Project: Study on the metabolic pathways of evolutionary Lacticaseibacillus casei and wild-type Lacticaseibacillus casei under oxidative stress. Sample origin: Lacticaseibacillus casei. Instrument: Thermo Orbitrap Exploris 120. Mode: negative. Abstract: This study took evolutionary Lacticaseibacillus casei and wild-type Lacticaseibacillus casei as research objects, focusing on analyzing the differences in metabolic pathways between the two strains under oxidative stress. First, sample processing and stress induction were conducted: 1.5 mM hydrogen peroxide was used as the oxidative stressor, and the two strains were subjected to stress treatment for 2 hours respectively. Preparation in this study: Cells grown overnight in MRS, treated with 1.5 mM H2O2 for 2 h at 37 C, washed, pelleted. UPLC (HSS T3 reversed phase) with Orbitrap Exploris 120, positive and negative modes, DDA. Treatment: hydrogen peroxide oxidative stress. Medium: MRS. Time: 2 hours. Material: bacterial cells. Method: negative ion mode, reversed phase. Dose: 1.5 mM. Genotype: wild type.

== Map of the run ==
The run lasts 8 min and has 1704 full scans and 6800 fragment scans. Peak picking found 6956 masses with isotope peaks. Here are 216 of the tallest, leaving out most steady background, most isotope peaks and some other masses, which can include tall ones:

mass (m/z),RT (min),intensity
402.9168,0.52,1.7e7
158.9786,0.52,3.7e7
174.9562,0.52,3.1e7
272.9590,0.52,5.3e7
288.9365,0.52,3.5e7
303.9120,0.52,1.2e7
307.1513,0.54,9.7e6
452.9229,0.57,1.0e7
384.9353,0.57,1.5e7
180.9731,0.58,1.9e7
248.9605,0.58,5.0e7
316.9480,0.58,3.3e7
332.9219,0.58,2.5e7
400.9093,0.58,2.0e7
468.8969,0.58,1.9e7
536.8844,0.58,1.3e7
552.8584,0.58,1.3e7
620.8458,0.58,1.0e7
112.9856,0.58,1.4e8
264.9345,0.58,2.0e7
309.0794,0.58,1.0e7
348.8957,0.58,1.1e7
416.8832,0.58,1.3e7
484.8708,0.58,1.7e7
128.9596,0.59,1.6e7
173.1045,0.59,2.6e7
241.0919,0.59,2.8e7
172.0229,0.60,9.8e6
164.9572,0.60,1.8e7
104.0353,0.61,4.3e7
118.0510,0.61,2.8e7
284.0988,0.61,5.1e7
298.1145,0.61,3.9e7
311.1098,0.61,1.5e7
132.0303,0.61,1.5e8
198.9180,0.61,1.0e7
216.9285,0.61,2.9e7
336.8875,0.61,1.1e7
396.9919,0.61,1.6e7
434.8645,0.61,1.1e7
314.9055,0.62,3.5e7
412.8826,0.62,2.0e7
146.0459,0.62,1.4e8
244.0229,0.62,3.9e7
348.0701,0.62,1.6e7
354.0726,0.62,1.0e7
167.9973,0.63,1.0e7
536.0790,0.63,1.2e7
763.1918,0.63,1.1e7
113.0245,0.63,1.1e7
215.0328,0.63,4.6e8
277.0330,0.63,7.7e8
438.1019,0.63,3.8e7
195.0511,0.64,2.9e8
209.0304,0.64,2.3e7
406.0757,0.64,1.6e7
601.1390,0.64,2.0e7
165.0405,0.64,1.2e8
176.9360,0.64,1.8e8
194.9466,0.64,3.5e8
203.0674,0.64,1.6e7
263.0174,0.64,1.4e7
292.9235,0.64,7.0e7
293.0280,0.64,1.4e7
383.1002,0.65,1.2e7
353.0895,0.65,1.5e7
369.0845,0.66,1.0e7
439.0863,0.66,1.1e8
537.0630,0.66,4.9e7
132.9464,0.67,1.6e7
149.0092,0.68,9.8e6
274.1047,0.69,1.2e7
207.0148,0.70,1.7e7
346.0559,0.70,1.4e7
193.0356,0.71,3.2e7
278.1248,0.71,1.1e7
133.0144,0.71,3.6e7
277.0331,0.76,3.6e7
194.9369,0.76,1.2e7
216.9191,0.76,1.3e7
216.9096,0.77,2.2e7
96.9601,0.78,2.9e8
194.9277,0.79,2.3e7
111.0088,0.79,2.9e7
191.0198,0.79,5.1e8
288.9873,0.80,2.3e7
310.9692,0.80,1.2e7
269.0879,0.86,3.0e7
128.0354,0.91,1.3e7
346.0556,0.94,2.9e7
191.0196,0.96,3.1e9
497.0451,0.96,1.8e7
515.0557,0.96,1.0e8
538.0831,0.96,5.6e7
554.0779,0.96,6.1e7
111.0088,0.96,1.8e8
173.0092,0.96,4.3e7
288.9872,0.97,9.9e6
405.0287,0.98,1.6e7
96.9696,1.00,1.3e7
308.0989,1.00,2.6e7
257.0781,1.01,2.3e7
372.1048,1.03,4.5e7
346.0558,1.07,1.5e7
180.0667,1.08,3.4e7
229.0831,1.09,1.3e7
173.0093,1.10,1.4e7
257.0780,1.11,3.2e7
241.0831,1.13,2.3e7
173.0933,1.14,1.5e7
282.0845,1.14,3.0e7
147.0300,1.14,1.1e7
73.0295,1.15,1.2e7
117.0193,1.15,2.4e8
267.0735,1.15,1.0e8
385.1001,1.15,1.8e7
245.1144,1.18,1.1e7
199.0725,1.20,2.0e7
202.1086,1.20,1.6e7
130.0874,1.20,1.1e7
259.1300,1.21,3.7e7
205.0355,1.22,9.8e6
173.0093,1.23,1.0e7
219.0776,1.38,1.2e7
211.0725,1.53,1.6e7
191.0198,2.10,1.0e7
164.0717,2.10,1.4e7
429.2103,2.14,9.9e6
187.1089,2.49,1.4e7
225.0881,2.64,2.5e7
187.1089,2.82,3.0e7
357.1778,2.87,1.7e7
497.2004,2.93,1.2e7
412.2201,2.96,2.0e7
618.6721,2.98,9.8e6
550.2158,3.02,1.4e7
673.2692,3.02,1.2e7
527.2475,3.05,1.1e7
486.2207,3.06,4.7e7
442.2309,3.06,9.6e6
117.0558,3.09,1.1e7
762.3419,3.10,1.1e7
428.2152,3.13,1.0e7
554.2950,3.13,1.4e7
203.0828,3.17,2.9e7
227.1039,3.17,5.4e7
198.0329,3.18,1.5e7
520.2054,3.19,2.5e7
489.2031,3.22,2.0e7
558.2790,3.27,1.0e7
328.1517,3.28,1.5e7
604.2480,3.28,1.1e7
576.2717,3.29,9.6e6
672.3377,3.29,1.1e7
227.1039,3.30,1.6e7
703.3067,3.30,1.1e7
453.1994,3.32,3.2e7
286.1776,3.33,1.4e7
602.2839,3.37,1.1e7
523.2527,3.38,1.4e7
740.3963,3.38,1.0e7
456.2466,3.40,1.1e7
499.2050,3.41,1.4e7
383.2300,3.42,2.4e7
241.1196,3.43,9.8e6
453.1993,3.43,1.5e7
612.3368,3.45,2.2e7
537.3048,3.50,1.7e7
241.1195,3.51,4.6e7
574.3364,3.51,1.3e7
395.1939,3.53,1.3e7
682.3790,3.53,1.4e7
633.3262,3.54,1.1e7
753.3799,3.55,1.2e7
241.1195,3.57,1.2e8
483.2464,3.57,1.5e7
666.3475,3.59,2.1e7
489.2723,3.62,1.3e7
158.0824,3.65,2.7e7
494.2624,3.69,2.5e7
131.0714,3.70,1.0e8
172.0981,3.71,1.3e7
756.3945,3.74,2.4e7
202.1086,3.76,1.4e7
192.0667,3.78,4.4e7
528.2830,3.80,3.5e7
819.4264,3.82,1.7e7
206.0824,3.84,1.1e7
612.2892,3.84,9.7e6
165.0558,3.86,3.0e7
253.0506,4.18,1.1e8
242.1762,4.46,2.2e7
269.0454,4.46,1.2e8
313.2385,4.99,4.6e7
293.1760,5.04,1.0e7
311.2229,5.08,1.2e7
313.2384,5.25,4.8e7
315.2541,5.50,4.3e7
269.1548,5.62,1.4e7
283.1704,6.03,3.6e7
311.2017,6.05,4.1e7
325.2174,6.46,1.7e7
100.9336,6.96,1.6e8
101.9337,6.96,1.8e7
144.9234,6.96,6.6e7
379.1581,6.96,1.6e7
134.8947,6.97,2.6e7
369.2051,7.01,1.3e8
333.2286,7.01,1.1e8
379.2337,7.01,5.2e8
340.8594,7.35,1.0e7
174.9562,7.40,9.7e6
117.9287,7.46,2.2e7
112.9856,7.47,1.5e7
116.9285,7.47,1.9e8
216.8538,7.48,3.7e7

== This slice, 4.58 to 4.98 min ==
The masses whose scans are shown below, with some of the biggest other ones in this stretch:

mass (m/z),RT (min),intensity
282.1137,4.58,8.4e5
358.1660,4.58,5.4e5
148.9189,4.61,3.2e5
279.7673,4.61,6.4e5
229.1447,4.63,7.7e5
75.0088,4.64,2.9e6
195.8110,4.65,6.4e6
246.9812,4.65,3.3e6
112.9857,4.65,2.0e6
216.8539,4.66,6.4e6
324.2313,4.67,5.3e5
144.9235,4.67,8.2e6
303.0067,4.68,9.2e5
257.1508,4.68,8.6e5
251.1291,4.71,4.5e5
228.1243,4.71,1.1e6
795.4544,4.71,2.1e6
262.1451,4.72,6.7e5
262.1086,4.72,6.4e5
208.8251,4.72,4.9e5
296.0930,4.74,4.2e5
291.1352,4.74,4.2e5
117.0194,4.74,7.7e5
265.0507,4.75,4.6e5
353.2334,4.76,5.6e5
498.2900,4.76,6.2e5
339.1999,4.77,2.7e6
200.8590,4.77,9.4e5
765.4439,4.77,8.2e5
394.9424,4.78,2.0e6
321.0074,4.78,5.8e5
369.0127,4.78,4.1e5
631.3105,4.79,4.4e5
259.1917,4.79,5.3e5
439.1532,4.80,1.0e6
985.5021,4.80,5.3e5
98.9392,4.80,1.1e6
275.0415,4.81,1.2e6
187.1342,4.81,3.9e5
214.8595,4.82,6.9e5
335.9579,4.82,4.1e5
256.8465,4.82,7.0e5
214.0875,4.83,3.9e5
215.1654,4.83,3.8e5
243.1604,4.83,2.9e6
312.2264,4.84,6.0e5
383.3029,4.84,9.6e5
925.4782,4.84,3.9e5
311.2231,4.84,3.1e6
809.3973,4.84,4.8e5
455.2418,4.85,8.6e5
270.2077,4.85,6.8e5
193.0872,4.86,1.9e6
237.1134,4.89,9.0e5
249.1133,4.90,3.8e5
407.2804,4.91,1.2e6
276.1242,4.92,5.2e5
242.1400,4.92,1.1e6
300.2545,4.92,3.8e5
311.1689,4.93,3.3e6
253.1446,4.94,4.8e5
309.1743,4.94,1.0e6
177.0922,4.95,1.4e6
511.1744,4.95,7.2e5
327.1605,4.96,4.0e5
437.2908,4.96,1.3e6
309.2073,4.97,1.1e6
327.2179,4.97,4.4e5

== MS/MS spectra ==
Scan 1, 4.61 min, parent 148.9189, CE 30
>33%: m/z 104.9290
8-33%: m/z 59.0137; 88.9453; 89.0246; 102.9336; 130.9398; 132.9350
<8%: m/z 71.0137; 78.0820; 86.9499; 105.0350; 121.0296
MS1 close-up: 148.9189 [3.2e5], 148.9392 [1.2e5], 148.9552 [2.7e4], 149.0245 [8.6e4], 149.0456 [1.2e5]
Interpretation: Reads as inorganic or metal-containing ion. Confidence 0.80. The spectrum may be mixed.

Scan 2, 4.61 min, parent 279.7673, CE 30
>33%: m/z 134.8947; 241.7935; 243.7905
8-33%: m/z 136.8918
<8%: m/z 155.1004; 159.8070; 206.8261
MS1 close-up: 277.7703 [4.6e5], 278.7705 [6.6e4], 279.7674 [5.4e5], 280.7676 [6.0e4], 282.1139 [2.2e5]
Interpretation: Reads as inorganic or metal-containing ion. Confidence 0.80.

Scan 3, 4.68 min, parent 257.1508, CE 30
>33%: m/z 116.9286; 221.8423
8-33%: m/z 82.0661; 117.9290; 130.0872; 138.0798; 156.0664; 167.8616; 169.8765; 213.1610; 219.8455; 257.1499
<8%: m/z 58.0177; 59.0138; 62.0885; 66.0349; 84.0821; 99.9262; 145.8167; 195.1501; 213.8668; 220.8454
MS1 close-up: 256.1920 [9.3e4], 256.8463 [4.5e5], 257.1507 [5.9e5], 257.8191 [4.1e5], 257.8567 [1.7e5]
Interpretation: Ion formula probably C12H21N2O4-. Much of the strong signal is not assigned to this ion. The spectrum may be mixed.

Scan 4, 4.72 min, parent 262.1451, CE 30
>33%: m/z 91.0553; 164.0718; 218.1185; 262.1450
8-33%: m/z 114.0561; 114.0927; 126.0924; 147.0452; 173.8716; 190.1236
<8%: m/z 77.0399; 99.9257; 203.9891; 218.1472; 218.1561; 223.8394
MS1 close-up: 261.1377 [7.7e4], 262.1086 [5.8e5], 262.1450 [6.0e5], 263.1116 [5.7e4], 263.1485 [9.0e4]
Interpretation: Likely Phe-C6:0, CCCCCC(=O)NC(Cc1ccccc1)C(=O)O or a close isomer (C15H21NO3, [M-H]-). Confidence 0.85. The spectrum may be mixed.
Peak assignments:
- 77.0399 = C6H5-
- 91.0553 = C7H7-
- 114.0561 = C5H8NO2-
- 114.0927 = C6H12NO-
- 126.0924 = C7H12NO-
- 147.0452 = C9H7O2-
- 164.0718 = C9H10NO2-
- 190.1236 = C12H16NO-
- 218.1185 = C13H16NO2-
- 262.1450 = C15H20NO3- precursor
Possible structures for C15H21NO3 [M-H]- (probability):
- Phe-C6:0, CCCCCC(=O)NC(Cc1ccccc1)C(=O)O: 48%
- 2-(4-methylpentanoylamino)-3-phenylpropanoic acid, CC(C)CCC(=O)NC(Cc1ccccc1)C(=O)O: 5%
- something else: 47%

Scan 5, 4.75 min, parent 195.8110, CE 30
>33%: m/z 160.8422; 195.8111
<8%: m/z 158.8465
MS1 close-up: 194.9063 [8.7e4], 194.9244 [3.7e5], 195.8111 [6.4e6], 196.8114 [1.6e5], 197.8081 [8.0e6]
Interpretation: Reads as inorganic or metal-containing ion. Confidence 0.80.

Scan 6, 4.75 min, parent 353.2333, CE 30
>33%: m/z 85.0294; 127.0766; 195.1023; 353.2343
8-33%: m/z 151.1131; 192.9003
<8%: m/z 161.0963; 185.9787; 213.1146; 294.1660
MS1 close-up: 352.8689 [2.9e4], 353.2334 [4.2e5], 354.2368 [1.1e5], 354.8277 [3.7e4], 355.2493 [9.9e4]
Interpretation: A weak lead: FA 20:3;O3, C20H34O5, [M-H]-. Confidence 0.58.
Peak assignments:
- 85.0294 = C4H5O2-
- 127.0766 = C7H11O2-
- 151.1131 = C10H15O-
- 161.0963 = C11H13O-
- 195.1023 = C11H15O3-
- 353.2343 = C20H33O5- precursor

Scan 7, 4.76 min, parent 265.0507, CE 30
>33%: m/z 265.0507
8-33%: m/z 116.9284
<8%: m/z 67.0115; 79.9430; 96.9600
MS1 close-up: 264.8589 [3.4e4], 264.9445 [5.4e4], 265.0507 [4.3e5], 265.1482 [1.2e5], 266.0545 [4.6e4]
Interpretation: Reads as inorganic or metal-containing ion. Confidence 0.65.

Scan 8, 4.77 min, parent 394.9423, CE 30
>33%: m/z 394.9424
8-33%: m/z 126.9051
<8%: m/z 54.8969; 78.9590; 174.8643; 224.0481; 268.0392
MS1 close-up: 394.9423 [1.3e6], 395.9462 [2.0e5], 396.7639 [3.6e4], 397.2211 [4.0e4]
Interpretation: Reads as inorganic or metal-containing ion. Confidence 0.80.

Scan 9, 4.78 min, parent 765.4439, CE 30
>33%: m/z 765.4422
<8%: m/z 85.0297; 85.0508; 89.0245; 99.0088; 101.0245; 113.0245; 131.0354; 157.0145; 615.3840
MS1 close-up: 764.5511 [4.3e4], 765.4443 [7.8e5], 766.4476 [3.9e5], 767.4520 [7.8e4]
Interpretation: Composition C41H65O13-; not identified further. Confidence 0.98.
Peak assignments:
- 85.0297 = C4H5O2-
- 89.0245 = C3H5O3-
- 99.0088 = C4H3O3-
- 101.0245 = C4H5O3-
- 113.0245 = C5H5O3-
- 131.0354 = C5H7O4-
- 157.0145 = C6H5O5-
- 765.4422 = C41H65O13- precursor

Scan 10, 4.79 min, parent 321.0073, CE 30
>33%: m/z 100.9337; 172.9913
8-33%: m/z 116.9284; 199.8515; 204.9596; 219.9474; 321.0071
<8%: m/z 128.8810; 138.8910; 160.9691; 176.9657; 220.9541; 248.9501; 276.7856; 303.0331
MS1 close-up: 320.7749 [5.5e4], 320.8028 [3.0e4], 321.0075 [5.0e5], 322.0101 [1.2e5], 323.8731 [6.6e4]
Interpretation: Reads as inorganic or metal-containing ion. Confidence 0.80.

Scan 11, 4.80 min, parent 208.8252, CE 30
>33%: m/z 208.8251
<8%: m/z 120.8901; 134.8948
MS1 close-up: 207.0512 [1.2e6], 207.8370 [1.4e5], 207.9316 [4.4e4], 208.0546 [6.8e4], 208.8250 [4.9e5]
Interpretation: Reads as inorganic or metal-containing ion. This scan alone may not settle the call. Confidence 0.78.

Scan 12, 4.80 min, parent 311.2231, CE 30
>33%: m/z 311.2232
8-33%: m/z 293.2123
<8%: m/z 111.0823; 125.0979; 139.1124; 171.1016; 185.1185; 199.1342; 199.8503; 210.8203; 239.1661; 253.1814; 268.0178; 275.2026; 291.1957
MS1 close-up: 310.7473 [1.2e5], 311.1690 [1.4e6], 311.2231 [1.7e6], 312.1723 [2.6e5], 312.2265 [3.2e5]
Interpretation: Likely formula C18H32O4 ([M-H]-, ion C18H31O4-). Confidence 0.89.
Peak assignments:
- 125.0979 = C8H13O-
- 185.1185 = C10H17O3-
- 199.1342 = C11H19O3-
- 239.1661 = C14H23O3-
- 253.1814 = C15H25O3-
- 275.2026 = C18H27O2-
- 293.2123 = C18H29O3-
- 311.2232 = C18H31O4- precursor

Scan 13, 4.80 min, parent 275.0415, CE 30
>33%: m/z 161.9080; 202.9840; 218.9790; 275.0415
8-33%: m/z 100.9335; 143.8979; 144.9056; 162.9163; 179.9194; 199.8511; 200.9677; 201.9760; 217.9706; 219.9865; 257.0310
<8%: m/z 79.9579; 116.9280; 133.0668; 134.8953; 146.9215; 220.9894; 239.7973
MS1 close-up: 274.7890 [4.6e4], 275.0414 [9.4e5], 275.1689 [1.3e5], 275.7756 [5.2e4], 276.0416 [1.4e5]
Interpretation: Reads as inorganic or metal-containing ion. Confidence 0.80.

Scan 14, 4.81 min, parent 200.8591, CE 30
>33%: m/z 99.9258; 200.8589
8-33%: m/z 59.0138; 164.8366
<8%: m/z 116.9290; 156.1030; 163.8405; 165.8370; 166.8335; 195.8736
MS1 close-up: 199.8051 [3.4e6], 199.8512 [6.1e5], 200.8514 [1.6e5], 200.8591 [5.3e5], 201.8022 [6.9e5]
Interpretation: Reads as inorganic or metal-containing ion. Confidence 0.80.

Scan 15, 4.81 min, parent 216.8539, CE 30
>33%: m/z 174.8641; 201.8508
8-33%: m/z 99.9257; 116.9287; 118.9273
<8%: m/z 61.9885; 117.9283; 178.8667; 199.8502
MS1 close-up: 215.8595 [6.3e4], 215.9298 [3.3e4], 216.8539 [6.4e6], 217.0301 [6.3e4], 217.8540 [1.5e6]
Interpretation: Reads as inorganic or metal-containing ion. Confidence 0.80.

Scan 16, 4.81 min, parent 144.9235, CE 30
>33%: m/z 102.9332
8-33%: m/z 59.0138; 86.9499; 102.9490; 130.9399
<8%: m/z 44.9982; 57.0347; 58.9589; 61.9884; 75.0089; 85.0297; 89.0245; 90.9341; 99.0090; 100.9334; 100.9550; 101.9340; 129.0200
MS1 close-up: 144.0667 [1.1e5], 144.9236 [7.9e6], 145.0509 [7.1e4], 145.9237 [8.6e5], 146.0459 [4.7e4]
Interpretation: Reads as inorganic or metal-containing ion. Confidence 0.80.

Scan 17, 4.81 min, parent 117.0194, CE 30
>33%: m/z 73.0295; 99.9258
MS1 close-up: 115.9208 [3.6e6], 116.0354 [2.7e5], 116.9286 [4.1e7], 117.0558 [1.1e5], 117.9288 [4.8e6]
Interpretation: Composition C4H5O4-; not identified further. The spectrum may be mixed.

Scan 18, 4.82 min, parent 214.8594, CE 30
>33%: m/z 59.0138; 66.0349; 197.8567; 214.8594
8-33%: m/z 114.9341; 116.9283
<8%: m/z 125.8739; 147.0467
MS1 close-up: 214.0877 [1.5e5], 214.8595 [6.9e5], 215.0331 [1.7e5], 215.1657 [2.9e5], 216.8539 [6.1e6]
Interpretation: No formula scored well. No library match.

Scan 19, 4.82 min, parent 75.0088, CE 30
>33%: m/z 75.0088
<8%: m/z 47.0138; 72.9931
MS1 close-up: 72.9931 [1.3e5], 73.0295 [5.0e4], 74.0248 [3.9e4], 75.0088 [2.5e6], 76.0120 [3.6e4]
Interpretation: Composition C2H3O3-; not identified further. May be an in-source fragment.

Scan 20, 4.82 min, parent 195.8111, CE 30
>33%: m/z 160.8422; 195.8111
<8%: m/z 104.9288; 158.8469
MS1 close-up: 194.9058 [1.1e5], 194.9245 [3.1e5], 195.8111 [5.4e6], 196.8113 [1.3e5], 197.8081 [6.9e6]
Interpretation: Reads as inorganic or metal-containing ion. This scan alone may not settle the call. Confidence 0.73.

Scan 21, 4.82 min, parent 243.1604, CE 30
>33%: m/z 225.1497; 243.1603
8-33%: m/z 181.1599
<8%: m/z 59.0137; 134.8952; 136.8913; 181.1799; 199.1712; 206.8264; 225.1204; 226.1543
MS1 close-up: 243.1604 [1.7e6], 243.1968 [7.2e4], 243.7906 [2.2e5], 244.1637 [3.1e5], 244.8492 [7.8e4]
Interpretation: Likely Brassylic acid, O=C(O)CCCCCCCCCCCC(=O)O or a close isomer (C13H24O4, [M-H]-). Confidence 0.86.
Peak assignments:
- 181.1599 = C12H21O-
- 225.1497 = C13H21O3-
- 243.1603 = C13H23O4- precursor

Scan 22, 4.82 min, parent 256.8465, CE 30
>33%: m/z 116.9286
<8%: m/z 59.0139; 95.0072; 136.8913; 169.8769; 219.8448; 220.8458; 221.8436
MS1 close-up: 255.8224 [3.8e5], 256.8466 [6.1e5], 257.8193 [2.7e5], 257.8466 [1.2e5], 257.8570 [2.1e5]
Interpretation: Reads as inorganic or metal-containing ion. Confidence 0.80.

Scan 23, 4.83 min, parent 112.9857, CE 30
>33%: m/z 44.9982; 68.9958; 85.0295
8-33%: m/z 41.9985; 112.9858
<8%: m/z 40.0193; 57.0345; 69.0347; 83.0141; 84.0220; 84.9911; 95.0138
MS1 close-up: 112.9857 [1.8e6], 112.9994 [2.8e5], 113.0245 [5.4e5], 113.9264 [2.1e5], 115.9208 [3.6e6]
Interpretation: Tentatively Trifluoroacetic acid, O=C(O)C(F)(F)F (C2HF3O2, [M-H]-).

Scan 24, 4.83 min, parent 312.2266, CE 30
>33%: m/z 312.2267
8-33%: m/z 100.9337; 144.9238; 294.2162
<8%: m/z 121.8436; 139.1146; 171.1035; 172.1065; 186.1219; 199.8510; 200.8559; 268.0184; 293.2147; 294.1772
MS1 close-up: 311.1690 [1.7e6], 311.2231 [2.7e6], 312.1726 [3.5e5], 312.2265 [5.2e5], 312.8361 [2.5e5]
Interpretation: Ion formula probably C18H31O4-. What was isolated is the M+1 isotope of that ion. The spectrum may be mixed.

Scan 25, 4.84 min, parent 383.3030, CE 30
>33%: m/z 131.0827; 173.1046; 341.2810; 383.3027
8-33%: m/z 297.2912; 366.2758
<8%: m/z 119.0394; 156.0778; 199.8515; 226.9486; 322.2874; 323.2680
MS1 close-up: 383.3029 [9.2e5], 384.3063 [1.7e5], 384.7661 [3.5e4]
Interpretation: Tentatively C14:0 N-Acyl Arginine, CCCCCCCCCCCCCC(=O)NC(CCCN=C(N)N)C(=O)O or a related isomer (C20H40N4O3, [M-H]-). Confidence 0.50.
Peak assignments:
- 131.0827 = C5H11N2O2-
- 156.0778 = C6H10N3O2-
- 173.1046 = C6H13N4O2-
- 297.2912 = C18H37N2O-
- 322.2874 = C19H36N3O-
- 341.2810 = C19H37N2O3-
- 366.2758 = C20H36N3O3-
- 383.3027 = C20H39N4O3- precursor
Possible structures for C20H40N4O3 [M-H]- (probability):
- C14:0 N-Acyl Arginine, CCCCCCCCCCCCCC(=O)NC(CCCN=C(N)N)C(=O)O: 17%
- 2-amino-5-[carbamimidoyl(tetradecanoyl)amino]pentanoic acid, CCCCCCCCCCCCCC(=O)N(CCCC(N)C(=O)O)C(=N)N: 4%
- something else: 79%

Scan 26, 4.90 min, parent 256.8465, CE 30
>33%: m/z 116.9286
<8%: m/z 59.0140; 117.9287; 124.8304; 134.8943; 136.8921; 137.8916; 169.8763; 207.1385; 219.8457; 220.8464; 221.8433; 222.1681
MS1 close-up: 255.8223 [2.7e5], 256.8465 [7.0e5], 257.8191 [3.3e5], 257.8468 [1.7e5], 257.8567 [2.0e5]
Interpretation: Reads as inorganic or metal-containing ion. Confidence 0.80.

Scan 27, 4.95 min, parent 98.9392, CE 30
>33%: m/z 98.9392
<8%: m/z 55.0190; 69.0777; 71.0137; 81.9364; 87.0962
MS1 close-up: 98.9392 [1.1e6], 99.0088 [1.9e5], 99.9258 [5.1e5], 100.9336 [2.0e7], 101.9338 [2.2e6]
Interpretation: No formula scored well. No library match.

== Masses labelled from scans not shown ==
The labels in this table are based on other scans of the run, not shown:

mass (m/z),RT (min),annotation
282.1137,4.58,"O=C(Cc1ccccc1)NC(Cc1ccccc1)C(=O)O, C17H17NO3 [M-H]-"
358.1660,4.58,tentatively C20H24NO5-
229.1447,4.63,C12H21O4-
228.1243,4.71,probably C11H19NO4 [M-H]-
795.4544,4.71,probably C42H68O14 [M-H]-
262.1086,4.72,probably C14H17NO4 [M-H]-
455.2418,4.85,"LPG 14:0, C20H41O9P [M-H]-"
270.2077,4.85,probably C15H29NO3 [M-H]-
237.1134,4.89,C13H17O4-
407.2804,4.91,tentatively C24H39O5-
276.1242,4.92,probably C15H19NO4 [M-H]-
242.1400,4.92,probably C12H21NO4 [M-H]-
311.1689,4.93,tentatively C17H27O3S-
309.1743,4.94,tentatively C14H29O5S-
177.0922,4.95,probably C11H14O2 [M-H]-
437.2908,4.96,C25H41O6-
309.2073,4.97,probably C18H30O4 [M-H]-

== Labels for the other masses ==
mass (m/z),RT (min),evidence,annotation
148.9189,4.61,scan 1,probably an inorganic or metal-containing ion
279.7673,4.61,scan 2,probably an inorganic or metal-containing ion
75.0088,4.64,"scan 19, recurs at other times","probably C2H3O3- (perhaps background, or a peak's tail)"
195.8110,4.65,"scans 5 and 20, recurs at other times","probably an inorganic or metal-containing ion (perhaps background, or a peak's tail)"
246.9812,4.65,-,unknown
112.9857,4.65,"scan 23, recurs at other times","tentatively Trifluoroacetic acid, C2HF3O2 [M-H]-, usually a lab contaminant (perhaps background, or a peak's tail)"
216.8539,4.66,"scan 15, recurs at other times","probably an inorganic or metal-containing ion (perhaps background, or a peak's tail)"
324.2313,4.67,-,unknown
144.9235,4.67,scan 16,probably an inorganic or metal-containing ion
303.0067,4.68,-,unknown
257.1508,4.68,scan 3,tentatively C12H21N2O4- (the spectrum may be mixed)
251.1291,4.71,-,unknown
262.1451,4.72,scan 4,"likely Phe-C6:0 or an isomer, C15H21NO3 [M-H]- (the spectrum may be mixed)"
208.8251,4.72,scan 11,probably an inorganic or metal-containing ion
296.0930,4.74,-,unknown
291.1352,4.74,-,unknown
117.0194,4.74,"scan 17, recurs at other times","probably C4H5O4- (the spectrum may be mixed) (perhaps background, or a peak's tail)"
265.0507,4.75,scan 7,probably an inorganic or metal-containing ion
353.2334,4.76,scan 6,"tentatively FA 20:3;O3, C20H34O5 [M-H]-"
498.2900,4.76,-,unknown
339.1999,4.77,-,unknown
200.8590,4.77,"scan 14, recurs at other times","probably an inorganic or metal-containing ion (perhaps background, or a peak's tail)"
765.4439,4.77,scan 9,C41H65O13-
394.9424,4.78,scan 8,probably an inorganic or metal-containing ion
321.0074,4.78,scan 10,probably an inorganic or metal-containing ion
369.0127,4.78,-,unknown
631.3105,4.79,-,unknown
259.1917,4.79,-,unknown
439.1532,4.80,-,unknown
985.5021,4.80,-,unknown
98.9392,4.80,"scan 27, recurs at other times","unknown (perhaps background, or a peak's tail)"
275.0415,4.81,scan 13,probably an inorganic or metal-containing ion
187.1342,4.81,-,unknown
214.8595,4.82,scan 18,unknown
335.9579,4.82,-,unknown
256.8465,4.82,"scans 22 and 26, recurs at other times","probably an inorganic or metal-containing ion (perhaps background, or a peak's tail)"
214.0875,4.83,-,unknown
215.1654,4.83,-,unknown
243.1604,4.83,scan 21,"likely Brassylic acid or an isomer, C13H24O4 [M-H]-, usually a lab contaminant"
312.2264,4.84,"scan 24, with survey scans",probably an isotope peak of 311.2231
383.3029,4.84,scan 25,"tentatively C14:0 N-Acyl Arginine or an isomer, C20H40N4O3 [M-H]-"
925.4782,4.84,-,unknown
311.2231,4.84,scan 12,probably C18H32O4 [M-H]-
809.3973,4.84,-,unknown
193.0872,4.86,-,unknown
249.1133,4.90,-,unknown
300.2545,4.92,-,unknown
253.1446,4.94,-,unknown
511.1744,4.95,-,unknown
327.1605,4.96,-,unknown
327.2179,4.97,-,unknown